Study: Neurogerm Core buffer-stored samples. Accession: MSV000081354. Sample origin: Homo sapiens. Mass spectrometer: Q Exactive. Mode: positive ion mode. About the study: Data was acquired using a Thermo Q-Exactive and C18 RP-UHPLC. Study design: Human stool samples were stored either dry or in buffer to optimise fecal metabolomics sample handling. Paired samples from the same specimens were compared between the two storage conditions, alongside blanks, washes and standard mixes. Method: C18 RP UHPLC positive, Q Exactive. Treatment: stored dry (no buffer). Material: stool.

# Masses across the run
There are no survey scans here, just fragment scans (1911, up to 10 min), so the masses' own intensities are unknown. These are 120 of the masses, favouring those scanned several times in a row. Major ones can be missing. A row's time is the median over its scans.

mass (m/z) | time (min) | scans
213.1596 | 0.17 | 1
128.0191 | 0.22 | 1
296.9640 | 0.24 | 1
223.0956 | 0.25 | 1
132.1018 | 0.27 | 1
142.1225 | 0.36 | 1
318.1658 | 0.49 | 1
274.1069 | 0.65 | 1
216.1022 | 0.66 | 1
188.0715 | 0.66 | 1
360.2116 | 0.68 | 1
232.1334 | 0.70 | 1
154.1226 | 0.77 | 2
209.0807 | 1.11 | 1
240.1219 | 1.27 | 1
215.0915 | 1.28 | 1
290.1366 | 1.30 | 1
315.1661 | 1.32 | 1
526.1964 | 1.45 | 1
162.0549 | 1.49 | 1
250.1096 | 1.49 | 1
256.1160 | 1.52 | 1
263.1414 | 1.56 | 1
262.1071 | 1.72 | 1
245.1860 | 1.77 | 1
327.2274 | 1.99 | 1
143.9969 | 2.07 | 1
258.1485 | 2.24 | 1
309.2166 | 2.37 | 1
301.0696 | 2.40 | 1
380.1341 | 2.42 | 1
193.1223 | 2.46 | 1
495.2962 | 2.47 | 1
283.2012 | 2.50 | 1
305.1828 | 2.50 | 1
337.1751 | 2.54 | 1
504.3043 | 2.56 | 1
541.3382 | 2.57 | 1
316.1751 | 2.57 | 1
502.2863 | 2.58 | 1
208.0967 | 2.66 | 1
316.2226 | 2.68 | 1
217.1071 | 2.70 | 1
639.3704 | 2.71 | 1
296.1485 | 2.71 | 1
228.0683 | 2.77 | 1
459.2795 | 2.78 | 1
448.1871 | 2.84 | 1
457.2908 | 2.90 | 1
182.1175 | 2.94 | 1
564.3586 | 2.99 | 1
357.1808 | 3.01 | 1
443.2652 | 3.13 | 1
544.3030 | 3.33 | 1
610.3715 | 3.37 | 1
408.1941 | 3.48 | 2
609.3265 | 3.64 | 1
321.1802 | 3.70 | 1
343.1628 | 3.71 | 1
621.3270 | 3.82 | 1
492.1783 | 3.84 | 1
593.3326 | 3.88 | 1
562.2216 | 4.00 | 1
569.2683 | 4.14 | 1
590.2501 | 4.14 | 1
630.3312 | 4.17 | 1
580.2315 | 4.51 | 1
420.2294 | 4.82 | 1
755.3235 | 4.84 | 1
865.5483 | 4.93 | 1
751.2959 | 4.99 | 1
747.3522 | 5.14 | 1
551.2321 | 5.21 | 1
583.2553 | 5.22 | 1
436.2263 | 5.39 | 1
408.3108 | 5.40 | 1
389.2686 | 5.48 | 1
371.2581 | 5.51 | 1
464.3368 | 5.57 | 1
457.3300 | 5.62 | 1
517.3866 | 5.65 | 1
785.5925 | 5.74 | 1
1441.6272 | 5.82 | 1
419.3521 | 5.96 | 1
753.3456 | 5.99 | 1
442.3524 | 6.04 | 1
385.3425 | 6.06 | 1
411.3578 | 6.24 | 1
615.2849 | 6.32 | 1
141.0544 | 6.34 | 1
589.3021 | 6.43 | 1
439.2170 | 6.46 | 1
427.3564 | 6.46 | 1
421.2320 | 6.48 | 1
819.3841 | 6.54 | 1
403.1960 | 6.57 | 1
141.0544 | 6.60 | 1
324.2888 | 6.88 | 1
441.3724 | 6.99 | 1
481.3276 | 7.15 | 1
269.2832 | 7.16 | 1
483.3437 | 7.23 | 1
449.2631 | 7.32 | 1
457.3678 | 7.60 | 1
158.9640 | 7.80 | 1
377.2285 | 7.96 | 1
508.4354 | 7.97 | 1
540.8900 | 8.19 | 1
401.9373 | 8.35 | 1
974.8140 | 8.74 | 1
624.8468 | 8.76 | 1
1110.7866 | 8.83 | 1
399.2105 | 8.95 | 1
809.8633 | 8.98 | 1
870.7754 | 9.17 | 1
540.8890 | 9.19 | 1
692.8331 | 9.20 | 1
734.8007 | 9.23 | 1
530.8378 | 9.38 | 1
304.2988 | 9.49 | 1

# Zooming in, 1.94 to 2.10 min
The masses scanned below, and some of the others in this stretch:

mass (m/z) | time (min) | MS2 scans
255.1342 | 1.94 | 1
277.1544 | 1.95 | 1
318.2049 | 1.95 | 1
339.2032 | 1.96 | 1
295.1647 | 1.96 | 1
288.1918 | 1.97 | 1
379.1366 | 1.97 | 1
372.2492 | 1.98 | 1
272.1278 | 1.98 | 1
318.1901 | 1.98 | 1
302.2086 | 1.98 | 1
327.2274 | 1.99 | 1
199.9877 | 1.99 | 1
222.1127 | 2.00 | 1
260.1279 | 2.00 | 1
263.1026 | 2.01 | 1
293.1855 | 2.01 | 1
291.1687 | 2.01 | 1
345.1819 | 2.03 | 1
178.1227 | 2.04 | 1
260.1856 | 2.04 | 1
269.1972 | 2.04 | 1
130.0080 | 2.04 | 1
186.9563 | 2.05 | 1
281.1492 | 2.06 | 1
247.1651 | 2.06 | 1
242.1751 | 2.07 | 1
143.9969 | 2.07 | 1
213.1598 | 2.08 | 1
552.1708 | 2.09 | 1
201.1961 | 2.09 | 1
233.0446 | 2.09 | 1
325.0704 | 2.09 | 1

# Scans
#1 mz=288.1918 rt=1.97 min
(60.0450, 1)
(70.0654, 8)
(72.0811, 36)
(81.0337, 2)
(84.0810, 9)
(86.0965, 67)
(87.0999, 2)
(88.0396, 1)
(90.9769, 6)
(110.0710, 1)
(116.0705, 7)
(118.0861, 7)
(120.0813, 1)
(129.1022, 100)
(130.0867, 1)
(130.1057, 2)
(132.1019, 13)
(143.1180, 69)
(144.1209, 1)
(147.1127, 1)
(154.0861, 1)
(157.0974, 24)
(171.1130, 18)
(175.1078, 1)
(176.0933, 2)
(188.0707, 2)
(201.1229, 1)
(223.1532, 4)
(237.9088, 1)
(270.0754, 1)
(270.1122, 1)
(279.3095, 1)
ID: Likely formula C13H25N3O4 ([M+H]+, ion C13H26N3O4+). Class: Carboxylic acids and derivatives.
Possible structures for C13H25N3O4 [M+H]+ (probability): Gly-Val-Leu, CC(C)CC(NC(=O)C(NC(=O)CN)C(C)C)C(=O)O (0.32) | Gly-Val-Ile, CCC(C)C(NC(=O)C(NC(=O)CN)C(C)C)C(=O)O (0.07) | other (0.61)
Peak formulas, by exact mass: 70.0654 C4H8N+ | 72.0811 C4H10N+ | 84.0810 C5H10N+ | 86.0965 C5H12N+ | 116.0705 C5H10NO2+ | 118.0861 C5H12NO2+ | 129.1022 C6H13N2O+ | 132.1019 C6H14NO2+ | 143.1180 C7H15N2O+ | 157.0974 C7H13N2O2+ | 171.1130 C8H15N2O2+

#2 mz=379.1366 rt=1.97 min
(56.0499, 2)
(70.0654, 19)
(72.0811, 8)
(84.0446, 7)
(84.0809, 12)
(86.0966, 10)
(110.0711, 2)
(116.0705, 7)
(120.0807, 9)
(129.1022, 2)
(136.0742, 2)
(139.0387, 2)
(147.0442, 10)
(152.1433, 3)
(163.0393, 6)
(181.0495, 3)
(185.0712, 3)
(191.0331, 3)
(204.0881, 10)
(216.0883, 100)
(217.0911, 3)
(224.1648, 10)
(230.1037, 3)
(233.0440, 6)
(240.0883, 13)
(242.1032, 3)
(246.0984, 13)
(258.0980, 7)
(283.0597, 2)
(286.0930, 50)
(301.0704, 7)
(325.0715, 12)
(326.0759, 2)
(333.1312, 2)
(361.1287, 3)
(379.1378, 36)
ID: Likely formula C15H18N6O6 ([M+H]+, ion C15H19N6O6+).
Possible structures for C15H18N6O6 [M+H]+ (probability): COC(=O)NC(C(=O)O)C(O)Cc1c(C)nc2n(C)c3nc[nH]c3c(=O)n12 (in silico) (0.22) | other (0.78)
Peak formulas, by exact mass: 70.0654 C4H8N+ | 72.0811 C4H10N+ | 84.0446 C4H6NO+ | 84.0809 C5H10N+ | 86.0966 C5H12N+ | 116.0705 C5H10NO2+ | 120.0807 C8H10N+ | 147.0442 C9H7O2+ | 163.0393 C9H7O3+ | 204.0881 C9H10N5O+ | 216.0883 C10H10N5O+ | 240.0883 C12H10N5O+ | 286.0930 C13H12N5O3+ | 379.1378 precursor

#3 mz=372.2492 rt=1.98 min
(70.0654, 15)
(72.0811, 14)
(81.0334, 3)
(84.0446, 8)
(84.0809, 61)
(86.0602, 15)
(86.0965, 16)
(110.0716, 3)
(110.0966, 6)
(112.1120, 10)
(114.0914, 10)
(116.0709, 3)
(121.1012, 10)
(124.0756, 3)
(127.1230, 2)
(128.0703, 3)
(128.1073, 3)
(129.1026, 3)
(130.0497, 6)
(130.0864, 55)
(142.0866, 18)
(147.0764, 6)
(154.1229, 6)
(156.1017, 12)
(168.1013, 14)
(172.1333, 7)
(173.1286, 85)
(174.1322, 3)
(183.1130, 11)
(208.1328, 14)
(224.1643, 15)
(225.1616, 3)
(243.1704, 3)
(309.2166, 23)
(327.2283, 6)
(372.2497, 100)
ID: Ion formula probably C18H34N3O5+.
Peak formulas, by exact mass: 70.0654 C4H8N+ | 72.0811 C4H10N+ | 84.0446 C4H6NO+ | 84.0809 C5H10N+ | 86.0602 C4H8NO+ | 86.0965 C5H12N+ | 110.0966 C7H12N+ | 112.1120 C7H14N+ | 114.0914 C6H12NO+ | 121.1012 C9H13+ | 130.0497 C5H8NO3+ | 130.0864 C6H12NO2+ | 142.0866 C7H12NO2+ | 147.0764 C5H11N2O3+ | 154.1229 C9H16NO+ | 156.1017 C8H14NO2+ | 168.1013 C9H14NO2+ | 172.1333 C9H18NO2+ | 173.1286 C8H17N2O2+ | 183.1130 C9H15N2O2+ | 208.1328 C12H18NO2+ | 224.1643 C13H22NO2+ | 309.2166 C17H29N2O3+ | 327.2283 C17H31N2O4+ | 372.2497 precursor

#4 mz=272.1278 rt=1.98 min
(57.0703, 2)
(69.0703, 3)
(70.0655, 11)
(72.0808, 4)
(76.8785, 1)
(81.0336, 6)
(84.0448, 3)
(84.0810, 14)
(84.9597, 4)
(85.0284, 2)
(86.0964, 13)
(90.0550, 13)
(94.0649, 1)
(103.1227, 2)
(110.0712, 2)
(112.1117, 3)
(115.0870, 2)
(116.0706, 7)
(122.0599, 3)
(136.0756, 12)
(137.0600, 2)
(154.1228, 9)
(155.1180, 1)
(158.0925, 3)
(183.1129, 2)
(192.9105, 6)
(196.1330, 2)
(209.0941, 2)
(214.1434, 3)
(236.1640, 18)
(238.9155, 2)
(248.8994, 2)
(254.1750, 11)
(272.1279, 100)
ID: Ion formula probably C16H18NO3+. The call may need more than this one scan.
Peak formulas, by exact mass: 57.0703 C4H9+ | 69.0703 C5H9+ | 70.0655 C4H8N+ | 72.0808 C4H10N+ | 81.0336 C5H5O+ | 84.0448 C4H6NO+ | 84.0810 C5H10N+ | 85.0284 C4H5O2+ | 86.0964 C5H12N+ | 90.0550 C3H8NO2+ | 94.0649 C6H8N+ | 116.0706 C5H10NO2+ | 122.0599 C7H8NO+ | 136.0756 C8H10NO+ | 137.0600 C8H9O2+ | 272.1279 precursor

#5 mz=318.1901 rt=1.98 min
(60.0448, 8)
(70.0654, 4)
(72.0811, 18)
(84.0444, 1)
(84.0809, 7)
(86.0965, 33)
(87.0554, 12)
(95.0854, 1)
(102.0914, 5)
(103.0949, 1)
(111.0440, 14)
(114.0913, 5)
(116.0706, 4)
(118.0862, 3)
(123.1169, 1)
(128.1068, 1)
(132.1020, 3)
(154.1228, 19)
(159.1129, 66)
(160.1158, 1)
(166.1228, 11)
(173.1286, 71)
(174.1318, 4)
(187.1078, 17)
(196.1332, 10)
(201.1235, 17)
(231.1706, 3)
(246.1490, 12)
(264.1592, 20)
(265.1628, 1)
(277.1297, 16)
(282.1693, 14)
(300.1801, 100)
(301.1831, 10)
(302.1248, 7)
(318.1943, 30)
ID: Ion formula probably C15H28NO6+. The call may need more than this one scan.
Peak formulas, by exact mass: 60.0448 C2H6NO+ | 70.0654 C4H8N+ | 72.0811 C4H10N+ | 84.0809 C5H10N+ | 86.0965 C5H12N+ | 102.0914 C5H12NO+ | 111.0440 C6H7O2+ | 114.0913 C6H12NO+ | 154.1228 C9H16NO+ | 166.1228 C10H16NO+ | 196.1332 C11H18NO2+ | 246.1490 C15H20NO2+ | 264.1592 C15H22NO3+ | 282.1693 C15H24NO4+ | 300.1801 C15H26NO5+ | 318.1943 precursor

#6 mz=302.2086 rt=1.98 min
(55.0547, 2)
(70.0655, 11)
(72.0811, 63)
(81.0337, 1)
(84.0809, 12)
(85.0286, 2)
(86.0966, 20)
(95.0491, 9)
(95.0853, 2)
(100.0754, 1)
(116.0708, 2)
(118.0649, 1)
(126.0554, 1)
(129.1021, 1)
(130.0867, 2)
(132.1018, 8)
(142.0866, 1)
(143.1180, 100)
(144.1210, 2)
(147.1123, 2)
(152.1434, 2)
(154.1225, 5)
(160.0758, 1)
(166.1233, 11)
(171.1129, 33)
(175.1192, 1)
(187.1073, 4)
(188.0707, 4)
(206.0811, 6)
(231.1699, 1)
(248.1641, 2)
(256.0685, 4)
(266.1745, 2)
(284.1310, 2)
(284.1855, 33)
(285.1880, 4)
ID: Likely formula C14H27N3O4 ([M+H]+, ion C14H28N3O4+).
Possible structures for C14H27N3O4 [M+H]+ (probability): Ala-Val-Ile, CCC(C)C(NC(=O)C(NC(=O)C(C)N)C(C)C)C(=O)O (0.17) | Ala-Val-Leu, CC(C)CC(NC(=O)C(NC(=O)C(C)N)C(C)C)C(=O)O (0.12) | other (0.71)
Peak formulas, by exact mass: 70.0655 C4H8N+ | 72.0811 C4H10N+ | 84.0809 C5H10N+ | 86.0966 C5H12N+ | 95.0491 C6H7O+ | 132.1018 C6H14NO2+ | 143.1180 C7H15N2O+ | 154.1225 C9H16NO+ | 166.1233 C10H16NO+ | 171.1129 C8H15N2O2+ | 187.1073 C8H15N2O3+

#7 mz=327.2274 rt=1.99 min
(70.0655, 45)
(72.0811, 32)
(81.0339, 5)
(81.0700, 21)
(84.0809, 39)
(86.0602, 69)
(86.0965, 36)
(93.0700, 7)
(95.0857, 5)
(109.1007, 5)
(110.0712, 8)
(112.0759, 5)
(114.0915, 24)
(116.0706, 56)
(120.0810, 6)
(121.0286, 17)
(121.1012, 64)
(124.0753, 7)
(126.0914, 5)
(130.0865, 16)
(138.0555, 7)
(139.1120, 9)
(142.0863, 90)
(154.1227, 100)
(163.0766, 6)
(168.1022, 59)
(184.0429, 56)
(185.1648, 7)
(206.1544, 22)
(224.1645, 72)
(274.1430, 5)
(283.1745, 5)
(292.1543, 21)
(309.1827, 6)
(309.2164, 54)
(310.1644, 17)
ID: The ion is best explained as C17H31N2O4+.
Peak formulas, by exact mass: 70.0655 C4H8N+ | 72.0811 C4H10N+ | 81.0339 C5H5O+ | 81.0700 C6H9+ | 84.0809 C5H10N+ | 86.0602 C4H8NO+ | 86.0965 C5H12N+ | 93.0700 C7H9+ | 95.0857 C7H11+ | 109.1007 C8H13+ | 112.0759 C6H10NO+ | 114.0915 C6H12NO+ | 116.0706 C5H10NO2+ | 120.0810 C8H10N+ | 121.0286 C7H5O2+ | 121.1012 C9H13+ | 124.0753 C7H10NO+ | 126.0914 C7H12NO+ | 130.0865 C6H12NO2+ | 138.0555 C7H8NO2+ | 139.1120 C9H15O+ | 142.0863 C7H12NO2+ | 154.1227 C9H16NO+ | 168.1022 C9H14NO2+ | 185.1648 C10H21N2O+ | 206.1544 C13H20NO+ | 224.1645 C13H22NO2+ | 309.2164 C17H29N2O3+

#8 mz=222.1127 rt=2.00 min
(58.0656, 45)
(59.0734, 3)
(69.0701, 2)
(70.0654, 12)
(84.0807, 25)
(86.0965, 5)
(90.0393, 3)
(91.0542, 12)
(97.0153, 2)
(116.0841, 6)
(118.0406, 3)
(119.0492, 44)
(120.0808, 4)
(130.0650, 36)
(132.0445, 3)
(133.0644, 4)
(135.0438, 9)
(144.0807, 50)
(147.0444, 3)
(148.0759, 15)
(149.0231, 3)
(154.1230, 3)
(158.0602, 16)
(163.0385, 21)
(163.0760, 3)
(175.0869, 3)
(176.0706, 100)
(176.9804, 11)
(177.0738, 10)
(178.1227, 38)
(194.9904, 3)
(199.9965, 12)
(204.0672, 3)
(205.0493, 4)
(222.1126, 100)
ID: The ion is C12H16NO3+.
Peak formulas, by exact mass: 58.0656 C3H8N+ | 70.0654 C4H8N+ | 84.0807 C5H10N+ | 86.0965 C5H12N+ | 91.0542 C7H7+ | 119.0492 C8H7O+ | 120.0808 C8H10N+ | 130.0650 C9H8N+ | 135.0438 C8H7O2+ | 144.0807 C10H10N+ | 148.0759 C9H10NO+ | 158.0602 C10H8NO+ | 163.0385 C9H7O3+ | 176.0706 C10H10NO2+ | 178.1227 C11H16NO+ | 222.1126 precursor

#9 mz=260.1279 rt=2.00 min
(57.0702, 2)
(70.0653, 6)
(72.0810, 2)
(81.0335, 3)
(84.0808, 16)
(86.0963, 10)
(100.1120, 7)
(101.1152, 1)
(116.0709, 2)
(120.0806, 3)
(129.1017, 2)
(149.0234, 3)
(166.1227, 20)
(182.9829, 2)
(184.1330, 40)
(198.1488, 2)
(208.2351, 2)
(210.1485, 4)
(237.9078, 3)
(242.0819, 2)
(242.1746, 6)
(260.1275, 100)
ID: Ion formula probably C15H18NO3+.

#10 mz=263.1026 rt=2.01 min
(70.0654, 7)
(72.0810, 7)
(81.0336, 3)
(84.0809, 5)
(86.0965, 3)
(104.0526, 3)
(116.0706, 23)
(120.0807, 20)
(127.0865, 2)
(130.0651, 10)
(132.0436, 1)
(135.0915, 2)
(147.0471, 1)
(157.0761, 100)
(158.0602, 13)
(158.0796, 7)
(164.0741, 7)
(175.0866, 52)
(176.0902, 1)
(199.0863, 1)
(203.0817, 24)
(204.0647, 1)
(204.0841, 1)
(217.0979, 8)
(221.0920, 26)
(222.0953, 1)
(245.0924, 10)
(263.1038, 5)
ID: Likely formula C13H14N2O4 ([M+H]+, ion C13H15N2O4+). Class: Indoles and derivatives.
Possible structures for C13H14N2O4 [M+H]+ (probability): CC(=O)N1C(C(=O)O)CC2(O)c3ccccc3NC12 (0.40) | 2-acetamido-3-(2-oxo-1,3-dihydroindol-3-yl)propanoic acid, CC(=O)NC(CC1C(=O)Nc2ccccc21)C(=O)O (0.16) | other (0.44)
Peak formulas, by exact mass: 70.0654 C4H8N+ | 72.0810 C4H10N+ | 84.0809 C5H10N+ | 116.0706 C5H10NO2+ | 120.0807 C8H10N+ | 130.0651 C9H8N+ | 157.0761 C10H9N2+ | 158.0602 C10H8NO+ | 175.0866 C10H11N2O+ | 203.0817 C11H11N2O2+ | 217.0979 C12H13N2O2+ | 221.0920 C11H13N2O3+ | 245.0924 C13H13N2O3+ | 263.1038 precursor

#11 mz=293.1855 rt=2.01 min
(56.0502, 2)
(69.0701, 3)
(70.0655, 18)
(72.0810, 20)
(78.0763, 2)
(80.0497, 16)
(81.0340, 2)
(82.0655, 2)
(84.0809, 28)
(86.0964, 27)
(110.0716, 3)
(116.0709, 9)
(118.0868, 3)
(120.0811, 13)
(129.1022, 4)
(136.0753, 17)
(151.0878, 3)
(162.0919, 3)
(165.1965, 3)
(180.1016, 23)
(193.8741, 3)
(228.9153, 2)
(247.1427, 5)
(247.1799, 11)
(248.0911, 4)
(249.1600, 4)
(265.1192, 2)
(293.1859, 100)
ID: The ion is C16H25N2O3+. Class: Carboxylic acids and derivatives.
Possible structures for C16H25N2O3 [M]+ (probability): CCC(C)C(NC(=O)CCCC[n+]1ccccc1)C(=O)O (0.18) | CC(C)CC(NC(=O)CCCC[n+]1ccccc1)C(=O)O (0.05) | other (0.77)
Peak formulas, by exact mass: 56.0502 C3H6N+ | 69.0701 C5H9+ | 70.0655 C4H8N+ | 72.0810 C4H10N+ | 80.0497 C5H6N+ | 81.0340 C5H5O+ | 82.0655 C5H8N+ | 84.0809 C5H10N+ | 86.0964 C5H12N+ | 116.0709 C5H10NO2+ | 118.0868 C5H12NO2+ | 120.0811 C8H10N+ | 129.1022 C6H13N2O+ | 136.0753 C8H10NO+ | 162.0919 C10H12NO+ | 180.1016 C10H14NO2+ | 247.1799 C15H23N2O+ | 249.1600 C14H21N2O2+ | 293.1859 precursor

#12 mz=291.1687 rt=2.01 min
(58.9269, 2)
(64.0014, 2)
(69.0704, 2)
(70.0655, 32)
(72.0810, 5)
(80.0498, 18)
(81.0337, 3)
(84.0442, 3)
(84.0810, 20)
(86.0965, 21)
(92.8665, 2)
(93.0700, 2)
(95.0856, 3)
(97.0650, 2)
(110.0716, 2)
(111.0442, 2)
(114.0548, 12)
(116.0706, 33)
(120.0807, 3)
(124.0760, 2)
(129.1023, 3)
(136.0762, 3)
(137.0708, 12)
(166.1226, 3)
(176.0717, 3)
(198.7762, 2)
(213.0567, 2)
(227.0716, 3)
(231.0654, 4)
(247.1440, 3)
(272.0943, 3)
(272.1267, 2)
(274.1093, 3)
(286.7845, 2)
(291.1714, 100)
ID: Likely formula C16H23N2O3 ([M]+, ion C16H23N2O3+). Class: Carboxylic acids and derivatives.
Possible structures for C16H23N2O3 [M]+ (probability): O=C(O)C1CCCN1C(=O)CCCCC[n+]1ccccc1 (in silico) (0.22) | other (0.78)
Peak formulas, by exact mass: 69.0704 C5H9+ | 70.0655 C4H8N+ | 72.0810 C4H10N+ | 80.0498 C5H6N+ | 81.0337 C5H5O+ | 84.0442 C4H6NO+ | 84.0810 C5H10N+ | 86.0965 C5H12N+ | 93.0700 C7H9+ | 95.0856 C7H11+ | 97.0650 C6H9O+ | 111.0442 C6H7O2+ | 114.0548 C5H8NO2+ | 116.0706 C5H10NO2+ | 120.0807 C8H10N+ | 124.0760 C7H10NO+ | 129.1023 C6H13N2O+ | 136.0762 C8H10NO+ | 137.0708 C7H9N2O+ | 166.1226 C10H16NO+ | 247.1440 C14H19N2O2+ | 291.1714 precursor

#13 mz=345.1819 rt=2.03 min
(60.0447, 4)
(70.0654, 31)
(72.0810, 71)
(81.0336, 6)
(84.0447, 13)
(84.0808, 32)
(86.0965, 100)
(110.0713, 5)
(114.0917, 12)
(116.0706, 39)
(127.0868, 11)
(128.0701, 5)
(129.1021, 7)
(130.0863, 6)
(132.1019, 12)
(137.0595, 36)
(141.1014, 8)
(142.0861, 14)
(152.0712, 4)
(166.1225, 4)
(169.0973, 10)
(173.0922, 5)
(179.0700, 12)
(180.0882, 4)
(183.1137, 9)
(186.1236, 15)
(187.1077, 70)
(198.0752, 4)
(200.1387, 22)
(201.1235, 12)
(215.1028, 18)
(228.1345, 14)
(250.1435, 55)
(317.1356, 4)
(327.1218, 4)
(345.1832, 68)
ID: Low-mass fragments fit 173.0922 C7H13N2O3+, 169.0973 C8H13N2O2+, 132.1019 C6H14NO2+, 130.0863 C6H12NO2+, 127.0868 C6H11N2O+, 116.0706 C5H10NO2+, 114.0917 C6H12NO+, 110.0713 C5H8N3+, 86.0965 C5H12N+, 84.0808 C5H10N+, 84.0447 C4H6NO+, 81.0336 C5H5O+, 72.0810 C4H10N+, 70.0654 C4H8N+. Candidate ion formulas, none certain: C19H25N2O4+ 0.12. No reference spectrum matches.

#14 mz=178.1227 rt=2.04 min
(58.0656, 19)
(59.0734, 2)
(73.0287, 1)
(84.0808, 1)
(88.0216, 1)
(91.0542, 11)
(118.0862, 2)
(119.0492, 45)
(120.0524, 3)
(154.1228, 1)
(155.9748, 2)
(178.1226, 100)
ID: The ion is C11H16NO+. Class: Benzene and substituted derivatives.
Possible structures for C11H16NO [M]+ (probability): (3-formylphenyl)methyl-trimethylazanium, C[N+](C)(C)Cc1cccc(C=O)c1 (0.18) | (2-formylphenyl)methyl-trimethylazanium, C[N+](C)(C)Cc1ccccc1C=O (0.18) | trimethyl(phenacyl)azanium, C[N+](C)(C)CC(=O)c1ccccc1 (0.16) | (4-formylphenyl)methyl-trimethylazanium, C[N+](C)(C)Cc1ccc(C=O)cc1 (0.04) | other (0.44)
Peak formulas, by exact mass: 58.0656 C3H8N+ | 91.0542 C7H7+ | 119.0492 C8H7O+ | 178.1226 precursor

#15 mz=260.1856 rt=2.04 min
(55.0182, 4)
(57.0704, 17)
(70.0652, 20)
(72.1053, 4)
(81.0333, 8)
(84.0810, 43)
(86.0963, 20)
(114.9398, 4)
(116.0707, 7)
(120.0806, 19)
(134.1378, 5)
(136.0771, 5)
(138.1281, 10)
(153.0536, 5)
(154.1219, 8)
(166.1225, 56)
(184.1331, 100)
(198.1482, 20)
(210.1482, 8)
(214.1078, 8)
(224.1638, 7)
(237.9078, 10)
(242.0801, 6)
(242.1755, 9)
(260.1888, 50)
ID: The ion is C13H26NO4+.
Peak formulas, by exact mass: 55.0182 C3H3O+ | 57.0704 C4H9+ | 70.0652 C4H8N+ | 81.0333 C5H5O+ | 84.0810 C5H10N+ | 86.0963 C5H12N+ | 116.0707 C5H10NO2+ | 120.0806 C8H10N+ | 138.1281 C9H16N+ | 154.1219 C9H16NO+ | 166.1225 C10H16NO+ | 184.1331 C10H18NO2+ | 198.1482 C11H20NO2+ | 210.1482 C12H20NO2+ | 224.1638 C13H22NO2+ | 242.1755 C13H24NO3+ | 260.1888 precursor

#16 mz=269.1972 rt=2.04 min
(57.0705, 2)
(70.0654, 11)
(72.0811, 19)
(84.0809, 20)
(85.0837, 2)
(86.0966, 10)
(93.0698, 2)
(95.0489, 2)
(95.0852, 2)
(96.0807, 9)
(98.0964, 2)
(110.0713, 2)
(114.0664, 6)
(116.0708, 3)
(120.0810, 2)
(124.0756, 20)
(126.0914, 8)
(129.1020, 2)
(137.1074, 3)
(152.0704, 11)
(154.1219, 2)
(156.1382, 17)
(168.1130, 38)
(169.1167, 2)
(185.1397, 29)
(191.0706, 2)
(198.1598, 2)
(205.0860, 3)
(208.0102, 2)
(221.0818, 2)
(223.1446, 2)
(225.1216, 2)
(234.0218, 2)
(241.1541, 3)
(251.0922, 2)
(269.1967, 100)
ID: Low-mass fragments fit 168.1130 C8H14N3O+, 156.1382 C9H18NO+, 137.1074 C8H13N2+, 126.0914 C7H12NO+, 124.0756 C7H10NO+, 120.0810 C8H10N+, 116.0708 C5H10NO2+, 98.0964 C6H12N+, 96.0807 C6H10N+, 95.0852 C7H11+, 93.0698 C7H9+, 86.0966 C5H12N+, 84.0809 C5H10N+, 72.0811 C4H10N+, 70.0654 C4H8N+. Candidate ion formulas, none certain: C13H25N4O2+ 0.35. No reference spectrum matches.

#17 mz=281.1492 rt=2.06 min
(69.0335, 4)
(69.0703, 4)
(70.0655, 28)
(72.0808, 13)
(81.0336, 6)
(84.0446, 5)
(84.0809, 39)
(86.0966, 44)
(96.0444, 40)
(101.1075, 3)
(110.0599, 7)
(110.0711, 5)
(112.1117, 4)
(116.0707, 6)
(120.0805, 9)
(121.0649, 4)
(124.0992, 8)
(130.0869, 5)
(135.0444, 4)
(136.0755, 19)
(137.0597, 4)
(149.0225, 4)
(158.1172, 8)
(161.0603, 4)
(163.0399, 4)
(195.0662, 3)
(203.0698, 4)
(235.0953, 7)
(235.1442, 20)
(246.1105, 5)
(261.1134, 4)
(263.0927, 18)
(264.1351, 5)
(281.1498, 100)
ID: Likely formula C14H20N2O4 ([M+H]+, ion C14H21N2O4+).
Peak formulas, by exact mass: 69.0335 C4H5O+ | 69.0703 C5H9+ | 70.0655 C4H8N+ | 72.0808 C4H10N+ | 81.0336 C5H5O+ | 84.0446 C4H6NO+ | 84.0809 C5H10N+ | 86.0966 C5H12N+ | 96.0444 C5H6NO+ | 101.1075 C5H13N2+ | 110.0599 C6H8NO+ | 112.1117 C7H14N+ | 116.0707 C5H10NO2+ | 120.0805 C8H10N+ | 121.0649 C8H9O+ | 130.0869 C6H12NO2+ | 135.0444 C8H7O2+ | 136.0755 C8H10NO+ | 137.0597 C8H9O2+ | 149.0225 C8H5O3+ | 158.1172 C8H16NO2+ | 161.0603 C10H9O2+ | 163.0399 C9H7O3+ | 203.0698 C12H11O3+ | 235.0953 C13H15O4+ | 235.1442 C13H19N2O2+ | 281.1498 precursor

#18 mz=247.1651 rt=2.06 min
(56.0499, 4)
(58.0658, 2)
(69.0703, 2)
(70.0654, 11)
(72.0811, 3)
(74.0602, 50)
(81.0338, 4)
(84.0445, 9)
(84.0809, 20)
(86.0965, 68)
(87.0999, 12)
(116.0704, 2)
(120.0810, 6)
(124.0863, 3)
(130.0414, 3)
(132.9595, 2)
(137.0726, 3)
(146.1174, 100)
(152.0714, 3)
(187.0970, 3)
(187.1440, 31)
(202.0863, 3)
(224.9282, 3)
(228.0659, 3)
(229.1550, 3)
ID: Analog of Thr-Ile (CCC(C)C(NC(=O)C(N)C(C)O)C(=O)O); mass difference +14.0157, +CH2. That gives C11H22N2O4 ([M+H]+). Probably one more CH2 (methylated form or homolog); the site is not known. The formula is firmer than the structure.
Peak formulas, by exact mass: 56.0499 C3H6N+ | 58.0658 C3H8N+ | 69.0703 C5H9+ | 70.0654 C4H8N+ | 72.0811 C4H10N+ | 74.0602 C3H8NO+ | 81.0338 C5H5O+ | 84.0445 C4H6NO+ | 84.0809 C5H10N+ | 86.0965 C5H12N+ | 116.0704 C5H10NO2+ | 120.0810 C8H10N+ | 146.1174 C7H16NO2+ | 187.1440 C9H19N2O2+ | 229.1550 C11H21N2O3+

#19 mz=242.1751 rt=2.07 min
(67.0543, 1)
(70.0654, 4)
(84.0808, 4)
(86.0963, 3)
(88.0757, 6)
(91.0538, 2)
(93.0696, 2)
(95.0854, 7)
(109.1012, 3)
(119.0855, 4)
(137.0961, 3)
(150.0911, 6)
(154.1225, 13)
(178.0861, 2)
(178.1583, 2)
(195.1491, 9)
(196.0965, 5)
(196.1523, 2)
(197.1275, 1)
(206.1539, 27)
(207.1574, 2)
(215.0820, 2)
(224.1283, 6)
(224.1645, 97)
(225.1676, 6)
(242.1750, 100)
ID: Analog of delta-Decalactone (CCCCCC1CCCC(=O)O1); mass difference +71.0371, +C3H5NO. Ion C13H24NO3+, neutral C13H23NO3. The scaffold is a hypothesis.
Peak formulas, by exact mass: 93.0696 C7H9+ | 95.0854 C7H11+ | 109.1012 C8H13+ | 154.1225 C9H16NO+ | 206.1539 C13H20NO+ | 224.1645 C13H22NO2+ | 242.1750 precursor

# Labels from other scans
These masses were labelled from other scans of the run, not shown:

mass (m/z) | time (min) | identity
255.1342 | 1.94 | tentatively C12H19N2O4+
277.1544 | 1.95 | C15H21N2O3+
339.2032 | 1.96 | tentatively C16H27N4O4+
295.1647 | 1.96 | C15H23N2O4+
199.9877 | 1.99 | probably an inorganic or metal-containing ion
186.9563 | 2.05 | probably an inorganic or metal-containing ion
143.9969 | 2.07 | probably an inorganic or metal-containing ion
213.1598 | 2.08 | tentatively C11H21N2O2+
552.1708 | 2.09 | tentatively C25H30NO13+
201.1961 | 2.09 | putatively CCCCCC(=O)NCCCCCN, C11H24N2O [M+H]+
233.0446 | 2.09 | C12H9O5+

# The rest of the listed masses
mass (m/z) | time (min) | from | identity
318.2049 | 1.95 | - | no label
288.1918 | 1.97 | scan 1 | probably C13H25N3O4 [M+H]+
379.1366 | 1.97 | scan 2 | probably C15H18N6O6 [M+H]+
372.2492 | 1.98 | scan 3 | tentatively C18H34N3O5+
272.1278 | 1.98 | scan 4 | tentatively C16H18NO3+
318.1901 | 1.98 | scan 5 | tentatively C15H28NO6+
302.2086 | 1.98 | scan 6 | probably C14H27N3O4 [M+H]+
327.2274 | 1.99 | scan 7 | C17H31N2O4+
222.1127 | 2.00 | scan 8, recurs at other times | C12H16NO3+ (perhaps background, or a peak's tail)
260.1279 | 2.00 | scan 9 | tentatively C15H18NO3+
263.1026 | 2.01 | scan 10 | probably C13H14N2O4 [M+H]+
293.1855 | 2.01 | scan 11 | C16H25N2O3+
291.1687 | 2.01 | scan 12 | probably C16H23N2O3 [M]+
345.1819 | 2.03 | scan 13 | no label
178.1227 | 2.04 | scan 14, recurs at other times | C11H16NO+ (perhaps background, or a peak's tail)
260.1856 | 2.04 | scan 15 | C13H26NO4+
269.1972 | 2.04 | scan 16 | no label
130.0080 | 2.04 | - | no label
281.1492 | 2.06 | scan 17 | probably C14H20N2O4 [M+H]+
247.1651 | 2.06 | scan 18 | probably C11H22N2O4 [M+H]+
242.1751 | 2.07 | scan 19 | C13H24NO3+
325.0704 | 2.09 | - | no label